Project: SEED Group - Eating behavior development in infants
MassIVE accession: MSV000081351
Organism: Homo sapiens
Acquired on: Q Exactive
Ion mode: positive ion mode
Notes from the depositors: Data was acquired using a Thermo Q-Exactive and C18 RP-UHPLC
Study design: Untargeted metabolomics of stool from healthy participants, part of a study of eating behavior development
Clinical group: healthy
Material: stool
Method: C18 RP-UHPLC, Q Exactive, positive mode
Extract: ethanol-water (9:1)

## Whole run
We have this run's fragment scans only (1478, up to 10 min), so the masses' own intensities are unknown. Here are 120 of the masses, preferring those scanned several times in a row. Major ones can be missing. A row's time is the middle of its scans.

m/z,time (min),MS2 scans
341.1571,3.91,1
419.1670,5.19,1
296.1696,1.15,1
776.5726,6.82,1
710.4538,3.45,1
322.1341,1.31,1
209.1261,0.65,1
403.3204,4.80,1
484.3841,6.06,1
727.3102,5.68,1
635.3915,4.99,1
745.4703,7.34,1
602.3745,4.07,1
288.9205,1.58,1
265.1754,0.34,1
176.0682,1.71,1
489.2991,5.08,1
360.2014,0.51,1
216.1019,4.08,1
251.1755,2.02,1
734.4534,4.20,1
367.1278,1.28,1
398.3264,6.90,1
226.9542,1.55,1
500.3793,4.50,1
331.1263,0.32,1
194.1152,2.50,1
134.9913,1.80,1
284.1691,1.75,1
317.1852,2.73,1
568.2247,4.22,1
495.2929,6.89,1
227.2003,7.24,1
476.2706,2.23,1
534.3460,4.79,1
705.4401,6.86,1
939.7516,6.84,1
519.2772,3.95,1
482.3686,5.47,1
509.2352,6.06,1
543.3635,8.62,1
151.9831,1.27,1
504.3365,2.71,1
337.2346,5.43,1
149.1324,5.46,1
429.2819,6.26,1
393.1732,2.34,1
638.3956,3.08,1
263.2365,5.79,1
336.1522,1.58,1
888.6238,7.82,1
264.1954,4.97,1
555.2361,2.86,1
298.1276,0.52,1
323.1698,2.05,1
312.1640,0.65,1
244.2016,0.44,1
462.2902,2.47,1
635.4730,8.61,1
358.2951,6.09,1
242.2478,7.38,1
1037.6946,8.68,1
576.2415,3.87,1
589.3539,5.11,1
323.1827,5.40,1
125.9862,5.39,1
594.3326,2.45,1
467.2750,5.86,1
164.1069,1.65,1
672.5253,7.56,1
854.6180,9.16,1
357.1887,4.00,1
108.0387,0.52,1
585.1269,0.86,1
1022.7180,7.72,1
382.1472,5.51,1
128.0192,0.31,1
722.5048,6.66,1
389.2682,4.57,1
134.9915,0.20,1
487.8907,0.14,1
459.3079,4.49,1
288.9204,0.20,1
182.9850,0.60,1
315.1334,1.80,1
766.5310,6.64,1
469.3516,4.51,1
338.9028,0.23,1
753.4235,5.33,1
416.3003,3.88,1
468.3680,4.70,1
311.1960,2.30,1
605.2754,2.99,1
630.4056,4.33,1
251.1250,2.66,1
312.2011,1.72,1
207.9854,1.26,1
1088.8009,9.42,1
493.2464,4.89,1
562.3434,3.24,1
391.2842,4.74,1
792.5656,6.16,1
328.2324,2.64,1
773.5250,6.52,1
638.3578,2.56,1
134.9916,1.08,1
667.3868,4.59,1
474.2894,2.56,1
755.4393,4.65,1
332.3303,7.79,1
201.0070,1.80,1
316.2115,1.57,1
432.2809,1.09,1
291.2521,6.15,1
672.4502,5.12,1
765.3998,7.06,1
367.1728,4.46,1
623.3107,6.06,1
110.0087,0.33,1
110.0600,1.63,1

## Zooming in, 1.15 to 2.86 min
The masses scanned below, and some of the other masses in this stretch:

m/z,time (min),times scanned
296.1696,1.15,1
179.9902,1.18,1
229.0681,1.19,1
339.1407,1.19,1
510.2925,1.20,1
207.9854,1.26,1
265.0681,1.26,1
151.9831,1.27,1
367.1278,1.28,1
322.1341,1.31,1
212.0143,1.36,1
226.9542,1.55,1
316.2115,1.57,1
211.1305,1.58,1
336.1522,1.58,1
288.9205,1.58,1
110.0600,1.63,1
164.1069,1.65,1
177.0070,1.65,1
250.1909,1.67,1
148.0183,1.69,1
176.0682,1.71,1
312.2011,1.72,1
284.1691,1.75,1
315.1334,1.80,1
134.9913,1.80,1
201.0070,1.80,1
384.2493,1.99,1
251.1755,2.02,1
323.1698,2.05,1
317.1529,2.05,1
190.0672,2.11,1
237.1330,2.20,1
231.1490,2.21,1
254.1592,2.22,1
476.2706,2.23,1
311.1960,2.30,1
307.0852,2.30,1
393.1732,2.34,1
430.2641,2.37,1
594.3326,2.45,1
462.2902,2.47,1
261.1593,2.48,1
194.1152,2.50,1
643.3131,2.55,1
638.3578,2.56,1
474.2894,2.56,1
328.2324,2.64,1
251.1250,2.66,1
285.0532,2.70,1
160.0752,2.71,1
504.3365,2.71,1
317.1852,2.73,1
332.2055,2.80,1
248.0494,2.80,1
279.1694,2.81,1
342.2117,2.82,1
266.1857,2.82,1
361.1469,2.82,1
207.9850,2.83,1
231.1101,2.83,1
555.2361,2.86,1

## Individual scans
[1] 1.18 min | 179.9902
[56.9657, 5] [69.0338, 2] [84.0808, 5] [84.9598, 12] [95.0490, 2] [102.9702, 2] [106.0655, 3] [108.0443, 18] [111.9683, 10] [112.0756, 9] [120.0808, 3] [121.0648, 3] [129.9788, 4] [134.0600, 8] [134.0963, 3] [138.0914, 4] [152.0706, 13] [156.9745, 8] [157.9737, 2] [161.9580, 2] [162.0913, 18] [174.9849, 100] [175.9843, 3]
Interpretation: No annotation.

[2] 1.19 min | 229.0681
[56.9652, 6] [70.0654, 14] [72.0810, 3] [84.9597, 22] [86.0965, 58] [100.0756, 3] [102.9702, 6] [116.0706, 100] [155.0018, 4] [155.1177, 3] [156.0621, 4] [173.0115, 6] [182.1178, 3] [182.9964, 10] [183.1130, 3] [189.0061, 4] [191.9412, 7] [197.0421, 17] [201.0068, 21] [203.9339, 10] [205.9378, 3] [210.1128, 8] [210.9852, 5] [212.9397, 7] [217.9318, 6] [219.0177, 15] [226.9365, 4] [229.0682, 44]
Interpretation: Mass differences fit CH4O to 197.0421. Fragments with one fitting formula: 70.0654 C4H8N+.

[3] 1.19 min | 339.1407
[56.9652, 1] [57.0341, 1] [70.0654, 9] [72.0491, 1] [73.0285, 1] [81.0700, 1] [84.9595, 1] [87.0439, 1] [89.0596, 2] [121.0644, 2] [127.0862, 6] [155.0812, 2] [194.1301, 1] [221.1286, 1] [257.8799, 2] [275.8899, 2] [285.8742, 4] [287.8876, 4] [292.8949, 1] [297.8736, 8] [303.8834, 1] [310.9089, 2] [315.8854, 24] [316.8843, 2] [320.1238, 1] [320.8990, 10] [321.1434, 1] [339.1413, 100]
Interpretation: Fragments with one fitting formula: 89.0596 C4H9O2+, 87.0439 C4H7O2+, 70.0654 C4H8N+. Possible markers: 70.0654 (proline immonium).

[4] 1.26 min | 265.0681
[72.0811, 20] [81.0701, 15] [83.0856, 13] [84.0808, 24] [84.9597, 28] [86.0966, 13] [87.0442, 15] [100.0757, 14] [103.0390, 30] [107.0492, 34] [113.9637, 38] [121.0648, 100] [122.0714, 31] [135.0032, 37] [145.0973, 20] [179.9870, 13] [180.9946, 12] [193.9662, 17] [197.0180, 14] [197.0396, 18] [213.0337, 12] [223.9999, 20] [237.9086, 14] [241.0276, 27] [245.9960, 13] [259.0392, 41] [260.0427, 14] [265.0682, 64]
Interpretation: Fragments with one fitting formula: 145.0973 C6H13N2O2+, 122.0714 C6H8N3+, 121.0648 C8H9O+, 107.0492 C7H7O+, 103.0390 C4H7O3+, 100.0757 C5H10NO+, 87.0442 C4H7O2+, 86.0966 C5H12N+, 84.0808 C5H10N+, 83.0856 C6H11+, 81.0701 C6H9+, 72.0811 C4H10N+. Possible markers: 84.0808 (lysine or pipecolate immonium).

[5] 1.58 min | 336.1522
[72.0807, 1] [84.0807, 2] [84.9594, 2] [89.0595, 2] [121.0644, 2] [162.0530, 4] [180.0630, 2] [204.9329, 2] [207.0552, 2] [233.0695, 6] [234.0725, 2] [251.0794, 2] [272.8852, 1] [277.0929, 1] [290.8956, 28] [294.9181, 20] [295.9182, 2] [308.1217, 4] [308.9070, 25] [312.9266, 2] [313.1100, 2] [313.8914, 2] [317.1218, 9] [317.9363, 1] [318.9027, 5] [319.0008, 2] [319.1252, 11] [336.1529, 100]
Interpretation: Mass differences fit NH3 to 319.1252, C2H4 to 308.1217. Fragments with one fitting formula: 89.0595 C4H9O2+, 84.0807 C5H10N+, 72.0807 C4H10N+.

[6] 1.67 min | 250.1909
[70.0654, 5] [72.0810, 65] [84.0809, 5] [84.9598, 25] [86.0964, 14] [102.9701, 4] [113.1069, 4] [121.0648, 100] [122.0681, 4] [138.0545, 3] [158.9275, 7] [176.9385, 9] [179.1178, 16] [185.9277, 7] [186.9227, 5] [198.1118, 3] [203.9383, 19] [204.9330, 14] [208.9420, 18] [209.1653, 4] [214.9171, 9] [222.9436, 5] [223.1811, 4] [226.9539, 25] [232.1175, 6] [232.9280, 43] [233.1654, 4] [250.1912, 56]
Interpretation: Best ion formula, uncertain: C14H24N3O+.
Assigned peaks: 70.0654 C4H8N+; 72.0810 C4H10N+; 84.0809 C5H10N+; 86.0964 C5H12N+; 121.0648 C8H9O+; 179.1178 C10H15N2O+ (C4H9N lost); 209.1653 C12H21N2O+ (C2H3N lost); 233.1654 C14H21N2O+ (NH3 lost); 250.1912 C14H24N3O+ (precursor)

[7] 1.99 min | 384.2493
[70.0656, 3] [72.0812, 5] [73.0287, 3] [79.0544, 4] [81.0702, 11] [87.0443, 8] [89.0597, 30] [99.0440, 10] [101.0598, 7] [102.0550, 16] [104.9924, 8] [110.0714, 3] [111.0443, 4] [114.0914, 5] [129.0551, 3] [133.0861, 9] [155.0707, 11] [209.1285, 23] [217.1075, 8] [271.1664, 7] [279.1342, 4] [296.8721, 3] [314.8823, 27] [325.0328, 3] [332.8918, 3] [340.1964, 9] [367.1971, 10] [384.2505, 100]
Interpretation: Fragments with one fitting formula: 155.0707 C8H11O3+, 129.0551 C6H9O3+, 114.0914 C6H12NO+, 111.0443 C6H7O2+, 110.0714 C5H8N3+, 102.0550 C4H8NO2+, 101.0598 C5H9O2+, 99.0440 C5H7O2+, 89.0597 C4H9O2+, 87.0443 C4H7O2+, 81.0702 C6H9+, 79.0544 C6H7+, 73.0287 C3H5O2+, 72.0812 C4H10N+, 70.0656 C4H8N+. Possible markers: 89.0597 (polyethylene glycol unit).

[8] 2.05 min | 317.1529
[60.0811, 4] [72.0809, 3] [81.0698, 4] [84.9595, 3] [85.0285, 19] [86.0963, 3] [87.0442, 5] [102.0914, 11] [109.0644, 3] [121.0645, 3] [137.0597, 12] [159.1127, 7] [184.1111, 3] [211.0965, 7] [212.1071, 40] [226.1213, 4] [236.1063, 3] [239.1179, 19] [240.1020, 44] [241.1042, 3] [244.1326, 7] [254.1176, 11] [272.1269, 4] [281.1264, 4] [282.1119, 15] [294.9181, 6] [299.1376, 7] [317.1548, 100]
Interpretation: Fragments with one fitting formula: 159.1127 C7H15N2O2+, 102.0914 C5H12NO+, 87.0442 C4H7O2+, 86.0963 C5H12N+, 85.0285 C4H5O2+, 81.0698 C6H9+, 72.0809 C4H10N+, 60.0811 C3H10N+. Possible markers: 85.0285 (the acylcarnitine marker).

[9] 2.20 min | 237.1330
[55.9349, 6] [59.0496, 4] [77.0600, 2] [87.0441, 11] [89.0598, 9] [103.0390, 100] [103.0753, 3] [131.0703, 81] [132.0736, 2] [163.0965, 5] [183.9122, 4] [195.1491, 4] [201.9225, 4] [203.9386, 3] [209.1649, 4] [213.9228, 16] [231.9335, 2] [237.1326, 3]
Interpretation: [M+H]+ of C10H20O6, probably ethyl 2-[2-[2-(2-hydroxyethoxy)ethoxy]ethoxy]acetate, CCOC(=O)COCCOCCOCCO. Likely class: Carboxylic acids and derivatives.
Ranked candidates for C10H20O6 [M+H]+: 0.74 ethyl 2-[2-[2-(2-hydroxyethoxy)ethoxy]ethoxy]acetate, CCOC(=O)COCCOCCOCCO; 0.26 none of these
Assigned peaks: 59.0496 C3H7O+; 87.0441 C4H7O2+; 89.0598 C4H9O2+; 103.0390 C4H7O3+; 131.0703 C6H11O3+; 163.0965 C7H15O4+ (C3H6O2 lost); 237.1326 C10H21O6+ (precursor)

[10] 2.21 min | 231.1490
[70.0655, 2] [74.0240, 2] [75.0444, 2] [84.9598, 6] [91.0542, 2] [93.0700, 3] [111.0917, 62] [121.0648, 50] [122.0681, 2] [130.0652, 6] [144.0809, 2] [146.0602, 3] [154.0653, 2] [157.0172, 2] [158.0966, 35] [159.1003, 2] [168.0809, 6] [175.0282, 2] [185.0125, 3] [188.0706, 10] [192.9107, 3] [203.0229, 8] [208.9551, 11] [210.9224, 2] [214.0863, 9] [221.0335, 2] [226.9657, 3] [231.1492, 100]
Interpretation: Best ion formula, uncertain: C14H19N2O+.
Assigned peaks: 93.0700 C7H9+; 111.0917 C6H11N2+; 121.0648 C8H9O+; 130.0652 C9H8N+; 146.0602 C9H8NO+ (C5H11N lost); 158.0966 C11H12N+ (C3H7NO lost); 168.0809 C12H10N+; 231.1492 C14H19N2O+ (precursor)

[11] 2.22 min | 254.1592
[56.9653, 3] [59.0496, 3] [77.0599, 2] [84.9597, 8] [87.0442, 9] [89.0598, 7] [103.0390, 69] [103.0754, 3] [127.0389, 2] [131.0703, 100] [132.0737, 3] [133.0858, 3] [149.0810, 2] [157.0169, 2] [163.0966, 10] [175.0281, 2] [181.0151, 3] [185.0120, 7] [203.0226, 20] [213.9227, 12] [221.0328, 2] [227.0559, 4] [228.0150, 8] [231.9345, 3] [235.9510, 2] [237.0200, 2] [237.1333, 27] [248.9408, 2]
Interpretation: Elutes with scan 9, and together they fit one molecule, C10H20O6, as [M+H]+ there and [M+NH4]+ here. Tentatively ethyl 2-[2-[2-(2-hydroxyethoxy)ethoxy]ethoxy]acetate, CCOC(=O)COCCOCCOCCO (C10H20O6, [M+NH4]+). Likely class: Carboxylic acids and derivatives.
Ranked candidates for C10H20O6 [M+NH4]+: 0.59 ethyl 2-[2-[2-(2-hydroxyethoxy)ethoxy]ethoxy]acetate, CCOC(=O)COCCOCCOCCO; 0.41 none of these
Assigned peaks: 87.0442 C4H7O2+; 89.0598 C4H9O2+; 103.0390 C4H7O3+; 131.0703 C6H11O3+; 163.0966 C7H15O4+ (C3H9NO2 lost); 237.1333 C10H21O6+ (NH3 lost)

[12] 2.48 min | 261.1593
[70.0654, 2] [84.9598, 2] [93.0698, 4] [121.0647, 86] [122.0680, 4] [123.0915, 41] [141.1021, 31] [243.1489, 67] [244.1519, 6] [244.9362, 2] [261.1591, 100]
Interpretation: The ion is C15H21N2O2+.
Assigned peaks: 93.0698 C7H9+; 121.0647 C8H9O+; 123.0915 C7H11N2+; 141.1021 C7H13N2O+; 243.1489 C15H19N2O+ (H2O lost); 261.1591 C15H21N2O2+ (precursor)

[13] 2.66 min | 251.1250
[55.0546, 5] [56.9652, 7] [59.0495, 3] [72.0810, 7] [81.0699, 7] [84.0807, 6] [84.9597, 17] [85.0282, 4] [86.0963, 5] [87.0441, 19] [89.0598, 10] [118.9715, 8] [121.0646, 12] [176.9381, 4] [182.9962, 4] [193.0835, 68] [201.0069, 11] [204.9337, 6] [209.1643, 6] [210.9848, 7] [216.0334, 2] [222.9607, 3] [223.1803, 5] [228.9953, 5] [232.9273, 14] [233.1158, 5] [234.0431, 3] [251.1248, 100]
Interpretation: C12H20NaO4+; most likely C12H20O4 as [M+Na]+. No structure assigned.
Assigned peaks: 55.0546 C4H7+; 81.0699 C6H9+; 85.0282 C4H5O2+; 87.0441 C4H7O2+; 89.0598 C4H9O2+; 121.0646 C8H9O+; 193.0835 C9H14NaO3+ (C3H6O lost); 233.1158 C12H18NaO3+ (H2O lost); 251.1248 C12H20NaO4+ (precursor)

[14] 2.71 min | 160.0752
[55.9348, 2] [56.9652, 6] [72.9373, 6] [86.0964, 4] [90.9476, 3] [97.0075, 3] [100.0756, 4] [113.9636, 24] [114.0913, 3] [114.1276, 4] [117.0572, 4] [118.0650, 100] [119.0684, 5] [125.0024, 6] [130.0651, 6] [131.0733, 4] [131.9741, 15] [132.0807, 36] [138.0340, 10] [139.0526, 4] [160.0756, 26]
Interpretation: The ion is C10H10NO+. Likely class: Indoles and derivatives. May be an in-source fragment.
Assigned peaks: 118.0650 C8H8N+ (C2H2O lost); 130.0651 C9H8N+ (CH2O lost); 132.0807 C9H10N+ (CO lost); 160.0756 C10H10NO+ (precursor)

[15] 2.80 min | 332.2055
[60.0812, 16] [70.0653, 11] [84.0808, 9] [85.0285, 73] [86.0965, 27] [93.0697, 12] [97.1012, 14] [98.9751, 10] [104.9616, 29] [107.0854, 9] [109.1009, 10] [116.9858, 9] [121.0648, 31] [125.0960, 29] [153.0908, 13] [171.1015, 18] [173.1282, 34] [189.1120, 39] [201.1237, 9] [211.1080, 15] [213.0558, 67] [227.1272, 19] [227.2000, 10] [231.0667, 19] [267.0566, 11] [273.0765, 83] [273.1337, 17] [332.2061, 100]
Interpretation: Lipid: CAR 9:1;O2 (C16H29NO6, [M+H]+).
Assigned peaks: 60.0812 C3H10N+; 70.0653 C4H8N+; 84.0808 C5H10N+; 85.0285 C4H5O2+; 86.0965 C5H12N+; 93.0697 C7H9+; 97.1012 C7H13+; 107.0854 C8H11+; 109.1009 C8H13+; 121.0648 C8H9O+; 125.0960 C8H13O+; 153.0908 C9H13O2+; 171.1015 C9H15O3+; 189.1120 C9H17O4+; 227.1272 C12H19O4+; 227.2000 C14H27O2+; 273.1337 C13H21O6+ (C3H9N lost); 332.2061 C16H30NO6+ (precursor)

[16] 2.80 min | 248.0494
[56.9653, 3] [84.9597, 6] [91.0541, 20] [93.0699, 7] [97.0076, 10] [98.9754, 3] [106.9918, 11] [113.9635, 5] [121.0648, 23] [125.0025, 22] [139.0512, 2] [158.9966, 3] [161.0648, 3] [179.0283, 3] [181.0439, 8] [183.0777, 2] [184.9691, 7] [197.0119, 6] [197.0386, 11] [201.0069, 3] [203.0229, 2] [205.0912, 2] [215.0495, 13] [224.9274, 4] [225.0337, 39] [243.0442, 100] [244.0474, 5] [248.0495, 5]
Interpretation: Fragments with one fitting formula: 121.0648 C8H9O+, 93.0699 C7H9+, 91.0541 C7H7+. Possible markers: 91.0541 (benzyl or tropylium).

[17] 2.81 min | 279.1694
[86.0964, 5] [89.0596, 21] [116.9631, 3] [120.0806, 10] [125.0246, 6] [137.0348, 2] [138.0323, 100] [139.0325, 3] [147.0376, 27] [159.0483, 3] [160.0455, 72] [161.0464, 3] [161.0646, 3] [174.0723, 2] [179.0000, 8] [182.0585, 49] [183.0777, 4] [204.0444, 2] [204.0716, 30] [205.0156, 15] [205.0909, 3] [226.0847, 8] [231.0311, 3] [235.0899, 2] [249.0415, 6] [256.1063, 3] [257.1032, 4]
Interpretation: The ion is C15H23N2O3+. This scan alone may not settle the call. Much of the strong signal is not assigned to this ion.

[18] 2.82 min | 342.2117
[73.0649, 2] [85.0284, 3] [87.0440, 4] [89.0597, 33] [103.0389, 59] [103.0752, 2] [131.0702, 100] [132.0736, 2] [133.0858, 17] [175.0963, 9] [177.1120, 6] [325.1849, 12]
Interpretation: Tentatively CCOC(=O)COCCOCCOCCOCCOCCO (C14H28O8, [M+NH4]+). Likely class: Carboxylic acids and derivatives.
Ranked candidates for C14H28O8 [M+NH4]+: 0.63 CCOC(=O)COCCOCCOCCOCCOCCO; 0.37 none of these
Assigned peaks: 87.0440 C4H7O2+; 89.0597 C4H9O2+; 103.0389 C4H7O3+; 131.0702 C6H11O3+; 175.0963 C8H15O4+; 177.1120 C8H17O4+; 325.1849 C14H29O8+ (NH3 lost)

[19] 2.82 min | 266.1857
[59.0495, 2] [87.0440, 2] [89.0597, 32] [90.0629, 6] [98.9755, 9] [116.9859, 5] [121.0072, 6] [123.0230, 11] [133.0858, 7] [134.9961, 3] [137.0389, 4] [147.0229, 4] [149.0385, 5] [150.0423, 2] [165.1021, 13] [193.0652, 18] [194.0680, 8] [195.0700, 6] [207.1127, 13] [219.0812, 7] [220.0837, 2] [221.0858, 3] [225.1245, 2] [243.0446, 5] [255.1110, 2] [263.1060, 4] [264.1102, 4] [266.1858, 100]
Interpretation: Mass differences fit C3H9N to 207.1127. Fragments with one fitting formula: 165.1021 C9H13N2O+, 89.0597 C4H9O2+, 87.0440 C4H7O2+, 59.0495 C3H7O+. Possible markers: 89.0597 (polyethylene glycol unit).

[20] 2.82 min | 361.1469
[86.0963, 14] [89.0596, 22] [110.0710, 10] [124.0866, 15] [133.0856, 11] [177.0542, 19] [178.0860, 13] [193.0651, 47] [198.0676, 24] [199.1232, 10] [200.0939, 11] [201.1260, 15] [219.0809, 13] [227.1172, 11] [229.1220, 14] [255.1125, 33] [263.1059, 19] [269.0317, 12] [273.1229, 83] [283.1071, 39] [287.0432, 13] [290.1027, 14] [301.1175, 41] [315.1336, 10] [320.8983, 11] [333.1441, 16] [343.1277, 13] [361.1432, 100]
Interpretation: Fragments with one fitting formula: 124.0866 C6H10N3+, 110.0710 C5H8N3+, 89.0596 C4H9O2+, 86.0963 C5H12N+. Possible markers: 89.0596 (polyethylene glycol unit), 86.0963 (leucine or isoleucine immonium).

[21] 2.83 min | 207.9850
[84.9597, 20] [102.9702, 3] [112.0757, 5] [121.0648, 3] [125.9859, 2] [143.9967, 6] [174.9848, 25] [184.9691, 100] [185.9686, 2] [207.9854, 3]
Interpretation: Reads as inorganic or metal-containing ion.

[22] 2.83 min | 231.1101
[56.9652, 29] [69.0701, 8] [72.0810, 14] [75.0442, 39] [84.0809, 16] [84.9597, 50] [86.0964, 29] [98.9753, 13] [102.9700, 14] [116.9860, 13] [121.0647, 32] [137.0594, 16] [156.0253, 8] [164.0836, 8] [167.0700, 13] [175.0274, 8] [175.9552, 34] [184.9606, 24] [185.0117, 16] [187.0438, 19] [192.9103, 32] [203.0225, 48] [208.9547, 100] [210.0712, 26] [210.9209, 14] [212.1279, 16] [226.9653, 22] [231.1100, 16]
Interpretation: Best ion formula, uncertain: C11H16N2NaO2+. This ion alone may not settle the call. Much of the strong signal is not assigned to this ion.

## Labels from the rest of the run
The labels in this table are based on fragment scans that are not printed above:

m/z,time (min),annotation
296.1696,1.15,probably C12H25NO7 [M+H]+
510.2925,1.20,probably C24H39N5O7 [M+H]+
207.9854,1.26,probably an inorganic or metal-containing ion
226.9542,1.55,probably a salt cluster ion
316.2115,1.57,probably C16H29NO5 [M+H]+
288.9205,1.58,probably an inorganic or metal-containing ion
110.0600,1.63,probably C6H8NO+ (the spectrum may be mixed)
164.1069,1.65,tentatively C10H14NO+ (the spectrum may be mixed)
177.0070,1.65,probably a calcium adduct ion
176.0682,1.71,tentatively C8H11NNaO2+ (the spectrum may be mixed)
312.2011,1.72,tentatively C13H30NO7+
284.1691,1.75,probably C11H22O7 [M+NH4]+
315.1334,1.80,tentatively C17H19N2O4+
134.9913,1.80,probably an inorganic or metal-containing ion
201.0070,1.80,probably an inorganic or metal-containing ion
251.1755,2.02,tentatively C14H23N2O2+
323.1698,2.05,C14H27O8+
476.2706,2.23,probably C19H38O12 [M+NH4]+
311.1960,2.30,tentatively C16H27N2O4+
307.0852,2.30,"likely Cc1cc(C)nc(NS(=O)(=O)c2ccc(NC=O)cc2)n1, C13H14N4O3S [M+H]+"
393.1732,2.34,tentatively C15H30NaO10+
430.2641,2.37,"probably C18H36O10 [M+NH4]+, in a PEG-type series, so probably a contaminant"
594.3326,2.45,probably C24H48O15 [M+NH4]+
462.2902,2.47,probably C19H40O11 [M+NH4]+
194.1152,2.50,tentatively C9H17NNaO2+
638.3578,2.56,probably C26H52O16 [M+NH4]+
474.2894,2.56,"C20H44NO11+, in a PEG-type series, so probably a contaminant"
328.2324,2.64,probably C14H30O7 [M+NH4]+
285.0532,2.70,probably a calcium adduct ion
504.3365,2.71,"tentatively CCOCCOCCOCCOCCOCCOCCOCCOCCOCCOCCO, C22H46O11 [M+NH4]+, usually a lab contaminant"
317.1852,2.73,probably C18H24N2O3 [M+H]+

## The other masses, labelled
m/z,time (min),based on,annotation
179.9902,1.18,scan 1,unknown
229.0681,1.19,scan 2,unknown
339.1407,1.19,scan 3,unknown
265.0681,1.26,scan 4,unknown
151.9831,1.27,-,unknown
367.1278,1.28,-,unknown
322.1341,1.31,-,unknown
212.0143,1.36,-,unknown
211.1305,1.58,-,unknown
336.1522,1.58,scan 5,unknown
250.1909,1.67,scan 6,tentatively C14H24N3O+
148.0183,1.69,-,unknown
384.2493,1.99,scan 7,unknown
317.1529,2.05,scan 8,unknown
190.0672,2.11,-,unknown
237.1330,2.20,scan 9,"likely ethyl 2-[2-[2-(2-hydroxyethoxy)ethoxy]ethoxy]acetate, C10H20O6 [M+H]+, usually a lab contaminant"
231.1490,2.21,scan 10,tentatively C14H19N2O+
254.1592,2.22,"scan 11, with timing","probably [M+NH4]+ of the molecule that gives 237.1330 (C10H20O6), usually a lab contaminant"
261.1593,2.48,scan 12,C15H21N2O2+
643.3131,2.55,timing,probably [M+Na]+ of the molecule that gives 638.3578 (C26H52O16)
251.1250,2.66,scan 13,probably C12H20O4 [M+Na]+
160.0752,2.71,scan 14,C10H10NO+
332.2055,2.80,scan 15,"CAR 9:1;O2, C16H29NO6 [M+H]+"
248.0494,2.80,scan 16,unknown
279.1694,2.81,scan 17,probably C15H23N2O3+ (the spectrum may be mixed)
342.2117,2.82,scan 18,"tentatively CCOC(=O)COCCOCCOCCOCCOCCO, C14H28O8 [M+NH4]+, usually a lab contaminant"
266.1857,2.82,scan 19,unknown
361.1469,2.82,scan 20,unknown
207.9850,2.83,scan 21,probably an inorganic or metal-containing ion
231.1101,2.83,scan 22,tentatively C11H16N2NaO2+ (the spectrum may be mixed)
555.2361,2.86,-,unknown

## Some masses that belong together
- At 2.20 min, 2 masses probably come from one molecule, likely ethyl 2-[2-[2-(2-hydroxyethoxy)ethoxy]ethoxy]acetate (C10H20O6), usually a lab contaminant: 237.1330 [M+H]+ and 254.1592 [M+NH4]+.
- At 2.56 min, 2 masses probably come from one molecule, C26H52O16: 638.3578 [M+NH4]+ and 643.3131 [M+Na]+.